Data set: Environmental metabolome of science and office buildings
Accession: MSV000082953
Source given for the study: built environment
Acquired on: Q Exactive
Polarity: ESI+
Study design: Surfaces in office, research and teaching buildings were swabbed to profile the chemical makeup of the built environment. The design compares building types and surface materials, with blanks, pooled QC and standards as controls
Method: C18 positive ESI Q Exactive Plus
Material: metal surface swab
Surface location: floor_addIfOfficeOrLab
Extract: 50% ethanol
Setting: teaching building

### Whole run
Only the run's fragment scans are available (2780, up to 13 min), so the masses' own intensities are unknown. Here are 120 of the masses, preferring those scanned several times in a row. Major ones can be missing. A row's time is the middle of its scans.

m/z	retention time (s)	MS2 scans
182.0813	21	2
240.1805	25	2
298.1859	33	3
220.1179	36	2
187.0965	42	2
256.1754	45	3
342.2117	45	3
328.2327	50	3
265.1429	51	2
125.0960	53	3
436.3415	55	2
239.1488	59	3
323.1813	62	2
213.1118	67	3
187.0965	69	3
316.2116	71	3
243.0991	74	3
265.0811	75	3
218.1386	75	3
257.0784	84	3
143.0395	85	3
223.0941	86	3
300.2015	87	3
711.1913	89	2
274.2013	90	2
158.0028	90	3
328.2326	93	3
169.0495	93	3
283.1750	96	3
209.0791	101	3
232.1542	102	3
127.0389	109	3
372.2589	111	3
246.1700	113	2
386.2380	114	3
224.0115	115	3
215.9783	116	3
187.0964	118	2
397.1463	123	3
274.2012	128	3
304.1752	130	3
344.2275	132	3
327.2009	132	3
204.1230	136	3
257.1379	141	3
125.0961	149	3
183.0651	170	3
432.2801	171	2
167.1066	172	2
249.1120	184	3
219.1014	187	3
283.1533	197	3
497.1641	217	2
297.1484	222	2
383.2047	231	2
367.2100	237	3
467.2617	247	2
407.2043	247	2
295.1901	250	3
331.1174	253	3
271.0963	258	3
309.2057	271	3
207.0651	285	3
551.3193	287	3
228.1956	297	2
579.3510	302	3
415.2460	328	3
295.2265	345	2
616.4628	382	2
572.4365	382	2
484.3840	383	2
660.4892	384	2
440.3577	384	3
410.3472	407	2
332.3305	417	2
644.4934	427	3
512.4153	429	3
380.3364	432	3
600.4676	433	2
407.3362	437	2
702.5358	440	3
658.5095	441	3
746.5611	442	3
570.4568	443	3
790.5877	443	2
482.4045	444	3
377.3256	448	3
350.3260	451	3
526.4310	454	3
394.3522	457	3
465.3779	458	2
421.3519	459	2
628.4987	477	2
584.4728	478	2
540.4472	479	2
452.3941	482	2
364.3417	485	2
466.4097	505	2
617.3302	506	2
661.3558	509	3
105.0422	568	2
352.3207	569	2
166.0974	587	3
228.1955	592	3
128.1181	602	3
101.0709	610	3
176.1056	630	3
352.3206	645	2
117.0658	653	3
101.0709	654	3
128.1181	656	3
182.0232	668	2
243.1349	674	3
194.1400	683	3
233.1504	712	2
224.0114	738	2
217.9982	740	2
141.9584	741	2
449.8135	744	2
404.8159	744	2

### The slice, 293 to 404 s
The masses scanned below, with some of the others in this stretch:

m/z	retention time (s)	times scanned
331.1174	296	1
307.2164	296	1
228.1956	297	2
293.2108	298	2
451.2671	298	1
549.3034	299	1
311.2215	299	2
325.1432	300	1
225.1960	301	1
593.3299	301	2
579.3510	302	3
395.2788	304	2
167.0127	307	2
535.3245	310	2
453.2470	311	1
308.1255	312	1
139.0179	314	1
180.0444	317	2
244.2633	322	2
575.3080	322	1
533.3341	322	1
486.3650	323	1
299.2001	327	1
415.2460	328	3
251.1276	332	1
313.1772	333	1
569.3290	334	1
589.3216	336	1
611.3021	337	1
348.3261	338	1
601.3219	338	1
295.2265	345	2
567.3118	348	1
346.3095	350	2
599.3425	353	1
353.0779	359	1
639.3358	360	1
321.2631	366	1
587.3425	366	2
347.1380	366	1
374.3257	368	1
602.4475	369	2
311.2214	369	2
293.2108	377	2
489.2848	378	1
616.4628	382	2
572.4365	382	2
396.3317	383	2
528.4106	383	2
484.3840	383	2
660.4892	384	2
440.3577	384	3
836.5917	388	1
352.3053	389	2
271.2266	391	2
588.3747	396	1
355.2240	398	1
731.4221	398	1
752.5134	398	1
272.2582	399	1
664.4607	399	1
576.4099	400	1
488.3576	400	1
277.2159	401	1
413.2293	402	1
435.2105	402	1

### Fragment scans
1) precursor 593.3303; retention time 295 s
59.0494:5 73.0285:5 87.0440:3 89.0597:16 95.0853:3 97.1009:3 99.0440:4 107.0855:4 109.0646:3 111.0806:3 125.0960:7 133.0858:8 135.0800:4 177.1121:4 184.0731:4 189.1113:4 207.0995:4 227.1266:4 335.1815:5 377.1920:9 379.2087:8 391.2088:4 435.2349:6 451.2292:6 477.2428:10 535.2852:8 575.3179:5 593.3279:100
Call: C30H50NaO10+; most likely C30H50O10 as [M+Na]+. No structure assigned. (p = 0.84).
Peak assignments: 59.0494: C3H7O+; 73.0285: C3H5O2+; 87.0440: C4H7O2+; 89.0597: C4H9O2+; 95.0853: C7H11+; 97.1009: C7H13+; 99.0440: C5H7O2+; 107.0855: C8H11+; 109.0646: C7H9O+; 111.0806: C7H11O+; 125.0960: C8H13O+; 133.0858: C6H13O3+; 135.0800: C9H11O+; 177.1121: C8H17O4+; 189.1113: C9H17O4+; 207.0995: C10H16NaO3+; 335.1815: C17H28NaO5+; 377.1920: C19H30NaO6+; 379.2087: C19H32NaO6+; 391.2088: C20H32NaO6+; 435.2349: C22H36NaO7+; 451.2292: C22H36NaO8+; 575.3179: C30H48NaO9+; 593.3279: C30H50NaO10+ (precursor)

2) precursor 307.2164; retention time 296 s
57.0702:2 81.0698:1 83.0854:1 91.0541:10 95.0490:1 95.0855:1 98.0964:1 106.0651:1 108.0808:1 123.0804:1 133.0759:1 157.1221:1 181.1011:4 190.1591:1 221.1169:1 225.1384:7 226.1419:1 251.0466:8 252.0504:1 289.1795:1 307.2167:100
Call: C21H27N2+; most likely C21H26N2 as [M+H]+. No structure assigned. (p = 0.94).
Peak assignments: 57.0702: C4H9+; 81.0698: C6H9+; 83.0854: C6H11+; 91.0541: C7H7+; 95.0855: C7H11+; 98.0964: C6H12N+; 106.0651: C7H8N+; 108.0808: C7H10N+; 133.0759: C8H9N2+; 181.1011: C14H13+; 190.1591: C13H20N+; 225.1384: C15H17N2+; 307.2167: C21H27N2+ (precursor)

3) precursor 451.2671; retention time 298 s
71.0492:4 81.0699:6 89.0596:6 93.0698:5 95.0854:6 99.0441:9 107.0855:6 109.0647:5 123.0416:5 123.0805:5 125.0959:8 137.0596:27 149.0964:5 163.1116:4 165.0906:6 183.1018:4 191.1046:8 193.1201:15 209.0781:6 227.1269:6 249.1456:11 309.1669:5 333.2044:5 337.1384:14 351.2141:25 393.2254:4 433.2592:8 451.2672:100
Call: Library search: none. Ranked ion formulas (unconfirmed): C23H40NaO7+ 0.10. Small ions: 163.1116 C11H15O+, 149.0964 C10H13O+, 137.0596 C8H9O2+, 125.0959 C8H13O+, 123.0805 C8H11O+, 109.0647 C7H9O+, 107.0855 C8H11+, 99.0441 C5H7O2+, 95.0854 C7H11+, 93.0698 C7H9+, 89.0596 C4H9O2+, 81.0699 C6H9+, 71.0492 C4H7O+.

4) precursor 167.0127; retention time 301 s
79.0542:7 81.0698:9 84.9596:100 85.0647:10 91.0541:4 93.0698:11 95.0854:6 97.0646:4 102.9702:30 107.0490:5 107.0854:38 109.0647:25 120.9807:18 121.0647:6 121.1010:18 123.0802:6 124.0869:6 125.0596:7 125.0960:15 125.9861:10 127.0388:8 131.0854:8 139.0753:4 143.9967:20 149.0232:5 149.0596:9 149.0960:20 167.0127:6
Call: Likely inorganic or metal-containing ion. A better scan would help confirm this. (p = 0.78)

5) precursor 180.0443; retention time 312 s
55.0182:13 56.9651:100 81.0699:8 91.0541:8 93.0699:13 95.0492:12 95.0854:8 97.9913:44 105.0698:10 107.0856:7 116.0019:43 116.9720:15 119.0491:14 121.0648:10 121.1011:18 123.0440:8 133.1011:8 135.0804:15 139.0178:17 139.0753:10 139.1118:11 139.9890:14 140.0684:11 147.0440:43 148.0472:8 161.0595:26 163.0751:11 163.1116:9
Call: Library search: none. Formula: undetermined. Small ions: 105.0698 C8H9+, 55.0182 C3H3O+.

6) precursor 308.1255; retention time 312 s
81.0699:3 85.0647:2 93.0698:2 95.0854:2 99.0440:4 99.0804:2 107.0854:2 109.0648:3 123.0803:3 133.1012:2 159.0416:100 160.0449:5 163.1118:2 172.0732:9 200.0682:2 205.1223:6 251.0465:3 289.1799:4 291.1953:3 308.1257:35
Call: C17H19NNaO3+; most likely C17H19NO3 as [M+Na]+. No structure assigned. Another ion of the same compound would help confirm this. (p = 0.93).
Peak assignments: 159.0416: C8H8NaO2+; 172.0732: C9H11NNaO+; 205.1223: C13H17O2+; 308.1257: C17H19NNaO3+ (precursor)

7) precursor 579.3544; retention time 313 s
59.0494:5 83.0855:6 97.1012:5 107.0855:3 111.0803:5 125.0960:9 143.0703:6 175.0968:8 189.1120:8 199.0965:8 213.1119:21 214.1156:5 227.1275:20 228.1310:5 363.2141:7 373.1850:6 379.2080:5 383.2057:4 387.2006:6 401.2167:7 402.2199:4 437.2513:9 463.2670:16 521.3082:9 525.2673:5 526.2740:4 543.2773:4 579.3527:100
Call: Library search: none. Formula: undetermined. Small ions: 143.0703 C7H11O3+, 125.0960 C8H13O+, 111.0803 C7H11O+, 107.0855 C8H11+, 97.1012 C7H13+, 83.0855 C6H11+, 59.0494 C3H7O+.

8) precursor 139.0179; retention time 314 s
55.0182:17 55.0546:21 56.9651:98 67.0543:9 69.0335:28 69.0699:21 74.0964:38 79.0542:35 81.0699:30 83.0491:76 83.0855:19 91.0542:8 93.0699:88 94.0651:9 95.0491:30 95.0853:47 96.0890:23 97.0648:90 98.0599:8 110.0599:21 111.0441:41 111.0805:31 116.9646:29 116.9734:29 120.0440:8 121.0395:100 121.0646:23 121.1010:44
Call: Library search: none. Formula: undetermined. Small ions: 55.0546 C4H7+.

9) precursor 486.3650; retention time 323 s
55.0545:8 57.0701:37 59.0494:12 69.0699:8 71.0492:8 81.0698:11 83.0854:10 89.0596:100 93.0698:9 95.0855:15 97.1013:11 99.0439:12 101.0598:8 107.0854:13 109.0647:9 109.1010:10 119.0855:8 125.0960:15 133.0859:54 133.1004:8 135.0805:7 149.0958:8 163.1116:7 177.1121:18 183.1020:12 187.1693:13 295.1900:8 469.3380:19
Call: C24H48N5O5+ fits the precursor's mass; [M+H]+ of C24H47N5O5. Structure not assigned.
Peak assignments: 55.0545: C4H7+; 57.0701: C4H9+; 59.0494: C3H7O+; 69.0699: C5H9+; 71.0492: C4H7O+; 81.0698: C6H9+; 83.0854: C6H11+; 93.0698: C7H9+; 95.0855: C7H11+; 97.1013: C7H13+; 99.0439: C5H7O2+; 101.0598: C5H9O2+; 107.0854: C8H11+; 109.0647: C7H9O+; 109.1010: C8H13+; 119.0855: C9H11+; 125.0960: C8H13O+; 133.1004: C10H13+; 135.0805: C9H11O+; 149.0958: C10H13O+; 163.1116: C11H15O+; 183.1020: C10H15O3+; 187.1693: C11H23O2+; 295.1900: C17H27O4+; 469.3380: C24H45N4O5+

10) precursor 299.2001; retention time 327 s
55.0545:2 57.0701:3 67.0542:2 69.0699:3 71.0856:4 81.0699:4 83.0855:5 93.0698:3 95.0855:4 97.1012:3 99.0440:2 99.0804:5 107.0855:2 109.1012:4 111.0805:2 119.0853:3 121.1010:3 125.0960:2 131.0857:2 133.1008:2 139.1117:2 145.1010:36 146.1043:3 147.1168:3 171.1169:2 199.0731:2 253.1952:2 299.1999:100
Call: Composition C20H27O2+; not identified further. (p = 1.00).
Peak assignments: 55.0545: C4H7+; 57.0701: C4H9+; 67.0542: C5H7+; 69.0699: C5H9+; 71.0856: C5H11+; 81.0699: C6H9+; 83.0855: C6H11+; 93.0698: C7H9+; 95.0855: C7H11+; 97.1012: C7H13+; 99.0440: C5H7O2+; 99.0804: C6H11O+; 107.0855: C8H11+; 109.1012: C8H13+; 111.0805: C7H11O+; 119.0853: C9H11+; 121.1010: C9H13+; 125.0960: C8H13O+; 131.0857: C10H11+; 133.1008: C10H13+; 139.1117: C9H15O+; 145.1010: C11H13+; 147.1168: C11H15+; 171.1169: C13H15+; 253.1952: C19H25+; 299.1999: C20H27O2+ (precursor)

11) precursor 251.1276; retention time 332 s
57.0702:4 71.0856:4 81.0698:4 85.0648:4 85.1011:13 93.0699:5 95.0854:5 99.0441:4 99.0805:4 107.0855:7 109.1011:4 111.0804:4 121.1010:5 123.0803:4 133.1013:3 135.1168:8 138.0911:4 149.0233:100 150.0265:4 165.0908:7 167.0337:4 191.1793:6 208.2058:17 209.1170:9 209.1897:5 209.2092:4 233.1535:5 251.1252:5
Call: C14H19O4+; most likely C14H18O4 as [M+H]+. No structure assigned. (p = 0.98). Likely class: Benzene and substituted derivatives.
Peak assignments: 57.0702: C4H9+; 81.0698: C6H9+; 85.0648: C5H9O+; 85.1011: C6H13+; 93.0699: C7H9+; 95.0854: C7H11+; 99.0441: C5H7O2+; 99.0805: C6H11O+; 107.0855: C8H11+; 111.0804: C7H11O+; 121.1010: C9H13+; 135.1168: C10H15+; 149.0233: C8H5O3+; 165.0908: C10H13O2+; 167.0337: C8H7O4+; 209.1170: C12H17O3+; 251.1252: C14H19O4+ (precursor)

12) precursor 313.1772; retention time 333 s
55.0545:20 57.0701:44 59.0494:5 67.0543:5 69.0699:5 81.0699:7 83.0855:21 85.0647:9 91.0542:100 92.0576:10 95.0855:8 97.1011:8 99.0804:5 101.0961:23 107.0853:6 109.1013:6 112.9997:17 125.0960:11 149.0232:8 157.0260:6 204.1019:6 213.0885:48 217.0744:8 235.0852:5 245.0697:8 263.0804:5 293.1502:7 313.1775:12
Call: Best ion formula, uncertain: C18H26NaO3+. (p = 0.55).
Peak assignments: 55.0545: C4H7+; 57.0701: C4H9+; 59.0494: C3H7O+; 67.0543: C5H7+; 69.0699: C5H9+; 81.0699: C6H9+; 83.0855: C6H11+; 85.0647: C5H9O+; 91.0542: C7H7+; 95.0855: C7H11+; 97.1011: C7H13+; 99.0804: C6H11O+; 101.0961: C6H13O+; 107.0853: C8H11+; 109.1013: C8H13+; 125.0960: C8H13O+; 149.0232: C8H5O3+; 157.0260: C8H6NaO2+; 213.0885: C12H14NaO2+; 313.1775: C18H26NaO3+ (precursor)

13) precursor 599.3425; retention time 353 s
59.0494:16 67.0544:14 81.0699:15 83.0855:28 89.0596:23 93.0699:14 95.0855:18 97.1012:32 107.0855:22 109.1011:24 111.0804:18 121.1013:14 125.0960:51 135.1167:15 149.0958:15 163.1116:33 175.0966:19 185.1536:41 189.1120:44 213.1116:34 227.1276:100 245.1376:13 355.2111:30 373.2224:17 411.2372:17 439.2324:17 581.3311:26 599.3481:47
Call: The ion is best explained as C31H51O11+.
Peak assignments: 59.0494: C3H7O+; 67.0544: C5H7+; 81.0699: C6H9+; 83.0855: C6H11+; 89.0596: C4H9O2+; 93.0699: C7H9+; 95.0855: C7H11+; 97.1012: C7H13+; 107.0855: C8H11+; 109.1011: C8H13+; 111.0804: C7H11O+; 121.1013: C9H13+; 125.0960: C8H13O+; 135.1167: C10H15+; 149.0958: C10H13O+; 163.1116: C11H15O+; 175.0966: C8H15O4+; 185.1536: C11H21O2+; 189.1120: C9H17O4+; 213.1116: C11H17O4+; 227.1276: C12H19O4+; 245.1376: C12H21O5+; 355.2111: C19H31O6+; 373.2224: C19H33O7+; 411.2372: C22H35O7+; 439.2324: C23H35O8+; 581.3311: C31H49O10+; 599.3481: C31H51O11+ (precursor)

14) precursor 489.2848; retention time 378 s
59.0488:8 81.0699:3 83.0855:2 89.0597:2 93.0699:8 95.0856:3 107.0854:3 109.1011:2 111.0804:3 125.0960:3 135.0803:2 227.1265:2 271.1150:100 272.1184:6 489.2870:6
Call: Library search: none. Formula: undetermined. Small ions: 93.0699 C7H9+, 59.0488 C3H7O+.

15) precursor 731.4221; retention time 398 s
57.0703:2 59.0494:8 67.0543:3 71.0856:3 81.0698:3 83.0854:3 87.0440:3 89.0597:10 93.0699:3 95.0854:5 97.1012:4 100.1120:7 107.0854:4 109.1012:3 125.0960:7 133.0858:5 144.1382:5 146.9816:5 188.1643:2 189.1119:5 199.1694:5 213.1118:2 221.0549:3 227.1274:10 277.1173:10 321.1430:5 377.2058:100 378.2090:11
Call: C32H70NaO12P2+; most likely C16H35O6P as [2M+Na]+. No structure assigned. Another ion of the same compound would help confirm this. (p = 0.76).
Peak assignments: 59.0494: C3H7O+; 89.0597: C4H9O2+; 95.0854: C7H11+; 97.1012: C7H13+; 125.0960: C8H13O+; 133.0858: C6H13O3+; 189.1119: C9H17O4+; 199.1694: C12H23O2+; 227.1274: C12H19O4+; 277.1173: C10H23NaO5P+; 321.1430: C12H27NaO6P+; 377.2058: C16H35NaO6P+

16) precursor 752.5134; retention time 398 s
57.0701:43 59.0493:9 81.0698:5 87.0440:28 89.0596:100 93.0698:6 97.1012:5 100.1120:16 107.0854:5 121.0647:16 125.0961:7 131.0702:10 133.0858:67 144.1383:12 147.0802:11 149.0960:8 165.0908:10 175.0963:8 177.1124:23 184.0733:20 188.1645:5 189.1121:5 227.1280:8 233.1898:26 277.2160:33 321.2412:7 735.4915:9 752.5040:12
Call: C38H74NO13+; most likely C38H70O13 as [M+NH4]+. No structure assigned. (p = 0.93).
Peak assignments: 57.0701: C4H9+; 59.0493: C3H7O+; 81.0698: C6H9+; 87.0440: C4H7O2+; 89.0596: C4H9O2+; 93.0698: C7H9+; 97.1012: C7H13+; 107.0854: C8H11+; 121.0647: C8H9O+; 125.0961: C8H13O+; 131.0702: C6H11O3+; 133.0858: C6H13O3+; 147.0802: C10H11O+; 149.0960: C10H13O+; 165.0908: C10H13O2+; 175.0963: C8H15O4+; 177.1124: C8H17O4+; 188.1645: C10H22NO2+; 189.1121: C9H17O4+; 227.1280: C12H19O4+; 233.1898: C16H25O+; 277.2160: C18H29O2+; 321.2412: C20H33O3+
Ranked candidates for C38H70O13 [M+NH4]+: CC(C)(C)CC(C)(C)c1ccc(OCCOCCOCCOCCOCCOCCOCCOCCOCCOCCOCCOCCO)cc1 0.48; CCCCCCCCc1ccc(OCCOCCOCCOCCOCCOCCOCCOCCOCCOCCOCCOCCO)cc1 0.09; not listed 0.43

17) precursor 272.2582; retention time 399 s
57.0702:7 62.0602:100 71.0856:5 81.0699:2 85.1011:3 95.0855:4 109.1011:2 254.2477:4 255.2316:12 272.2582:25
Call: C16H33NO2, seen as [M+H]+. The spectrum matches Myristoyl Ethanolamide, CCCCCCCCCCCCCC(=O)NCCO (MSI level 2). Shorthand NAE 14:0. Chain, branch and double-bond positions are not determined. Compound class: Organic nitrogen compounds > Organonitrogen compounds.
Peak assignments: 57.0702: C4H9+; 62.0602: C2H8NO+; 71.0856: C5H11+; 81.0699: C6H9+; 85.1011: C6H13+; 95.0855: C7H11+; 254.2477: C16H32NO+; 272.2582: C16H34NO2+ (precursor)

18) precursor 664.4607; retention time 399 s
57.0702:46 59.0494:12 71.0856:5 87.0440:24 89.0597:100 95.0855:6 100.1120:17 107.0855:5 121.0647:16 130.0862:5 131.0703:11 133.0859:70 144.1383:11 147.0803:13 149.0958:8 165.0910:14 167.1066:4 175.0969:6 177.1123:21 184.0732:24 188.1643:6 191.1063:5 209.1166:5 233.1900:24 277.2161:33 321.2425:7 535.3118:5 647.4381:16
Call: Composition C34H66NO11+; not identified further. (p = 1.00).
Peak assignments: 57.0702: C4H9+; 59.0494: C3H7O+; 71.0856: C5H11+; 87.0440: C4H7O2+; 89.0597: C4H9O2+; 95.0855: C7H11+; 107.0855: C8H11+; 121.0647: C8H9O+; 131.0703: C6H11O3+; 133.0859: C6H13O3+; 147.0803: C10H11O+; 149.0958: C10H13O+; 165.0910: C10H13O2+; 167.1066: C10H15O2+; 175.0969: C8H15O4+; 177.1123: C8H17O4+; 188.1643: C10H22NO2+; 191.1063: C12H15O2+; 209.1166: C12H17O3+; 233.1900: C16H25O+; 277.2161: C18H29O2+; 321.2425: C20H33O3+; 535.3118: C26H47O11+; 647.4381: C34H63O11+

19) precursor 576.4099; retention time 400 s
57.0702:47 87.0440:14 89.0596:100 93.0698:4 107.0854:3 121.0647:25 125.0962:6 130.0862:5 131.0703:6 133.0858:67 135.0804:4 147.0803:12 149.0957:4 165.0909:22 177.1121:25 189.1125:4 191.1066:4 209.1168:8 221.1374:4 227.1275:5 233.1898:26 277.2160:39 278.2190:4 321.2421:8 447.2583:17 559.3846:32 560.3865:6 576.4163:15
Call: Composition C30H58NO9+; not identified further. (p = 1.00).
Peak assignments: 57.0702: C4H9+; 87.0440: C4H7O2+; 89.0596: C4H9O2+; 121.0647: C8H9O+; 125.0962: C8H13O+; 131.0703: C6H11O3+; 133.0858: C6H13O3+; 147.0803: C10H11O+; 165.0909: C10H13O2+; 177.1121: C8H17O4+; 209.1168: C12H17O3+; 221.1374: C10H21O5+; 227.1275: C12H19O4+; 233.1898: C16H25O+; 277.2160: C18H29O2+; 447.2583: C22H39O9+; 559.3846: C30H55O9+; 576.4163: C30H58NO9+ (precursor)

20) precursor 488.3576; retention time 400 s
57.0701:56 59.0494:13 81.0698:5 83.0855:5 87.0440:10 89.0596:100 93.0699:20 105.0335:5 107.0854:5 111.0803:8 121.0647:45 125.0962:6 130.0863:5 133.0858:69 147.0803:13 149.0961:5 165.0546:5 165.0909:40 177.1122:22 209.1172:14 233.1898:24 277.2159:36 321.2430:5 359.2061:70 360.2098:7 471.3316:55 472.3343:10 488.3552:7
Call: Composition C26H50NO7+; not identified further. (p = 1.00). Likely class: Benzene and substituted derivatives.
Peak assignments: 57.0701: C4H9+; 59.0494: C3H7O+; 81.0698: C6H9+; 83.0855: C6H11+; 87.0440: C4H7O2+; 93.0699: C7H9+; 105.0335: C7H5O+; 107.0854: C8H11+; 111.0803: C7H11O+; 121.0647: C8H9O+; 125.0962: C8H13O+; 147.0803: C10H11O+; 149.0961: C10H13O+; 165.0546: C9H9O3+; 165.0909: C10H13O2+; 209.1172: C12H17O3+; 233.1898: C16H25O+; 359.2061: C18H31O7+; 471.3316: C26H47O7+; 488.3552: C26H50NO7+ (precursor)

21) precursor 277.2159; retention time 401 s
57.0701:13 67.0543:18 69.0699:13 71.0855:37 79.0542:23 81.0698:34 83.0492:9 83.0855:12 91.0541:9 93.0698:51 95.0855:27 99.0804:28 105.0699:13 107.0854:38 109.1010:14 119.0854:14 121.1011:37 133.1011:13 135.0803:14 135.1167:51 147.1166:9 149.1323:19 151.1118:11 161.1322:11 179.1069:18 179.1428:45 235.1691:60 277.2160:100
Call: Composition C18H29O2+; not identified further. May be an in-source fragment. (p = 1.00).
Peak assignments: 57.0701: C4H9+; 67.0543: C5H7+; 69.0699: C5H9+; 71.0855: C5H11+; 79.0542: C6H7+; 81.0698: C6H9+; 83.0492: C5H7O+; 83.0855: C6H11+; 91.0541: C7H7+; 93.0698: C7H9+; 95.0855: C7H11+; 99.0804: C6H11O+; 105.0699: C8H9+; 107.0854: C8H11+; 109.1010: C8H13+; 119.0854: C9H11+; 121.1011: C9H13+; 133.1011: C10H13+; 135.0803: C9H11O+; 135.1167: C10H15+; 147.1166: C11H15+; 149.1323: C11H17+; 151.1118: C10H15O+; 161.1322: C12H17+; 179.1069: C11H15O2+; 179.1428: C12H19O+; 235.1691: C15H23O2+; 277.2160: C18H29O2+ (precursor)

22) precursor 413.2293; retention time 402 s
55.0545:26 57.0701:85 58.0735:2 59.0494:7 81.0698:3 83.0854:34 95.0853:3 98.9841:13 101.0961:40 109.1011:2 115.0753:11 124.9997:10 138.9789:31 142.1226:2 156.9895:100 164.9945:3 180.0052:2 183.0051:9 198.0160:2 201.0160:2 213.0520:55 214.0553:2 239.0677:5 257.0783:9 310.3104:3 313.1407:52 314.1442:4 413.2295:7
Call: C18H38O8P+; most likely C18H37O8P as [M+H]+. No structure assigned. (p = 0.92).
Peak assignments: 55.0545: C4H7+; 57.0701: C4H9+; 59.0494: C3H7O+; 83.0854: C6H11+; 98.9841: H4O4P+; 101.0961: C6H13O+; 115.0753: C6H11O2+; 124.9997: C2H6O4P+; 138.9789: C2H4O5P+; 156.9895: C2H6O6P+; 183.0051: C4H8O6P+; 213.0520: C6H14O6P+; 239.0677: C8H16O6P+; 257.0783: C8H18O7P+; 313.1407: C12H26O7P+; 413.2295: C18H38O8P+ (precursor)
Ranked candidates for C18H37O8P [M+H]+: CCCCOCCOP(=O)(OCCOCCCC)OCC(=O)OCCCC (in silico) 0.17; not listed 0.83

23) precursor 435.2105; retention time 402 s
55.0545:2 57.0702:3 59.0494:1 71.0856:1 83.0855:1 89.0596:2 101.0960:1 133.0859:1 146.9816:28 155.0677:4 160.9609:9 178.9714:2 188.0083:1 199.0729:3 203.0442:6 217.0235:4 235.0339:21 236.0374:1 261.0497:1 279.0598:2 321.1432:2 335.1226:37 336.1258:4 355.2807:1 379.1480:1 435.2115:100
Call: Elutes with scan 22, and the two masses fit one molecule, C18H37O8P, as [M+H]+ there and [M+Na]+ here. So this ion is probably C18H37NaO8P+.
Peak assignments: 55.0545: C4H7+; 57.0702: C4H9+; 89.0596: C4H9O2+; 146.9816: C2H5NaO4P+; 155.0677: C6H12NaO3+; 160.9609: C2H3NaO5P+; 178.9714: C2H5NaO6P+; 203.0442: C6H13NaO4P+; 217.0235: C6H11NaO5P+; 235.0339: C6H13NaO6P+; 279.0598: C8H17NaO7P+; 321.1432: C12H27NaO6P+; 335.1226: C12H25NaO7P+; 435.2115: C18H37NaO8P+ (precursor)
Ranked candidates for C18H37O8P [M+Na]+: bis(2-butoxyethyl) 2-(4-oxobutoxy)ethyl phosphate, CCCCOCCOP(=O)(OCCOCCCC)OCCOCCCC=O 0.22; CCCCOCCOP(=O)(OCCOCCCC)OCC(=O)OCCCC (in silico) 0.12; not listed 0.66

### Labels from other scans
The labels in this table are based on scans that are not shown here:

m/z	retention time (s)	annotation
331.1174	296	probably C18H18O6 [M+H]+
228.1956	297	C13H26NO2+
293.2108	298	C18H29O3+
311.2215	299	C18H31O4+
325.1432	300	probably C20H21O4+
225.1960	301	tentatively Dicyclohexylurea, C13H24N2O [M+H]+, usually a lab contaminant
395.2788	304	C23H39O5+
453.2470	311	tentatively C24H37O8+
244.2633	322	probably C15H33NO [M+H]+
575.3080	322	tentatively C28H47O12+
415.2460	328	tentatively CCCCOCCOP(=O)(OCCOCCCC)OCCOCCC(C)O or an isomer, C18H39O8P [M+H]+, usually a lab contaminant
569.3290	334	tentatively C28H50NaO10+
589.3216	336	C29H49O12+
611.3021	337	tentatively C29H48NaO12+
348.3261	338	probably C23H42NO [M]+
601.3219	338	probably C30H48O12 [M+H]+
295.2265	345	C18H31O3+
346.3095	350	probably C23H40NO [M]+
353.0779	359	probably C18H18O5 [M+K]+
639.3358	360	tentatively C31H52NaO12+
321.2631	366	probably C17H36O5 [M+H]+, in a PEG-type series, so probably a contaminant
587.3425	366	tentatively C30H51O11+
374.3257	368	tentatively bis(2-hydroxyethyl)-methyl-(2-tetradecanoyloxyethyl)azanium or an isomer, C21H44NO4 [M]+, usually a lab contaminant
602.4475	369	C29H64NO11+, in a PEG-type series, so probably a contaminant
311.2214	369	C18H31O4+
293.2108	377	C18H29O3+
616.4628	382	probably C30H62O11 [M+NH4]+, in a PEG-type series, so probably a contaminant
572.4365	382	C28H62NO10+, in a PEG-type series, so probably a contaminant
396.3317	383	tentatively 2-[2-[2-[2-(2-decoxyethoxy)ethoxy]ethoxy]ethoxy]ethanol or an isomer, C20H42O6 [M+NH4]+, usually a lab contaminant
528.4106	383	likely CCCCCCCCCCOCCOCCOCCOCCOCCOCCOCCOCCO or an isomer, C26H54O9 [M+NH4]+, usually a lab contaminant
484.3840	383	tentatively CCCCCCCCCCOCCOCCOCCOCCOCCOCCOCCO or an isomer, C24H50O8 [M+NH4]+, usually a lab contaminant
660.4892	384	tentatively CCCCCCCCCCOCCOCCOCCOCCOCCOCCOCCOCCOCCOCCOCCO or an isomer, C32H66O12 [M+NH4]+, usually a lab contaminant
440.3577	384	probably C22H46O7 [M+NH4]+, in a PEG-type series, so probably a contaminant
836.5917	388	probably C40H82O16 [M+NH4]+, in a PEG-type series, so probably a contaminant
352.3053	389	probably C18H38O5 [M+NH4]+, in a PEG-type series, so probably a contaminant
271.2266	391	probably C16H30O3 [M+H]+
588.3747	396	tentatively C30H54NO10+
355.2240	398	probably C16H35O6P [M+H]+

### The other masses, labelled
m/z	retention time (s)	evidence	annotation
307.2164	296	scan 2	probably C21H26N2 [M+H]+
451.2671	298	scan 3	unassigned
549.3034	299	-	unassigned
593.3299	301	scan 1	probably C30H50O10 [M+Na]+
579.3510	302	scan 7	unassigned
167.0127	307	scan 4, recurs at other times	probably an inorganic or metal-containing ion (perhaps background, or a peak's tail)
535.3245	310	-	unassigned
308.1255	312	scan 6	probably C17H19NO3 [M+Na]+
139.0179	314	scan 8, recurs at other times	unassigned (perhaps background, or a peak's tail)
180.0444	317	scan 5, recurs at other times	unassigned (perhaps background, or a peak's tail)
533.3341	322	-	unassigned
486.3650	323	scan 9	probably C24H47N5O5 [M+H]+
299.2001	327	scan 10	C20H27O2+
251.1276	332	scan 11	probably C14H18O4 [M+H]+
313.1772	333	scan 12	tentatively C18H26NaO3+
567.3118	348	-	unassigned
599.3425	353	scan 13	C31H51O11+
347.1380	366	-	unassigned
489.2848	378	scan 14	unassigned
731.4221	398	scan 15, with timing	probably [2M+Na]+ of the molecule that gives 355.2240 (C16H35O6P)
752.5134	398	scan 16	probably C38H70O13 [M+NH4]+
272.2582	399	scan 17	putatively Myristoyl Ethanolamide or an isomer, C16H33NO2 [M+H]+
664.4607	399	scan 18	C34H66NO11+, in a PEG-type series, so probably a contaminant
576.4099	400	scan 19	C30H58NO9+, in a PEG-type series, so probably a contaminant
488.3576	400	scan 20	C26H50NO7+, in a PEG-type series, so probably a contaminant
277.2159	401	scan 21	C18H29O2+
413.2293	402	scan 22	probably C18H37O8P [M+H]+
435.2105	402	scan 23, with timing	probably [M+Na]+ of the molecule that gives 413.2293 (C18H37O8P)

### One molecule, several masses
- At 398 s, 2 masses probably come from one molecule, C16H35O6P: 355.2240 [M+H]+ and 731.4221 [2M+Na]+.
- At 402 s, 2 masses probably come from one molecule, C18H37O8P: 413.2293 [M+H]+ and 435.2105 [M+Na]+.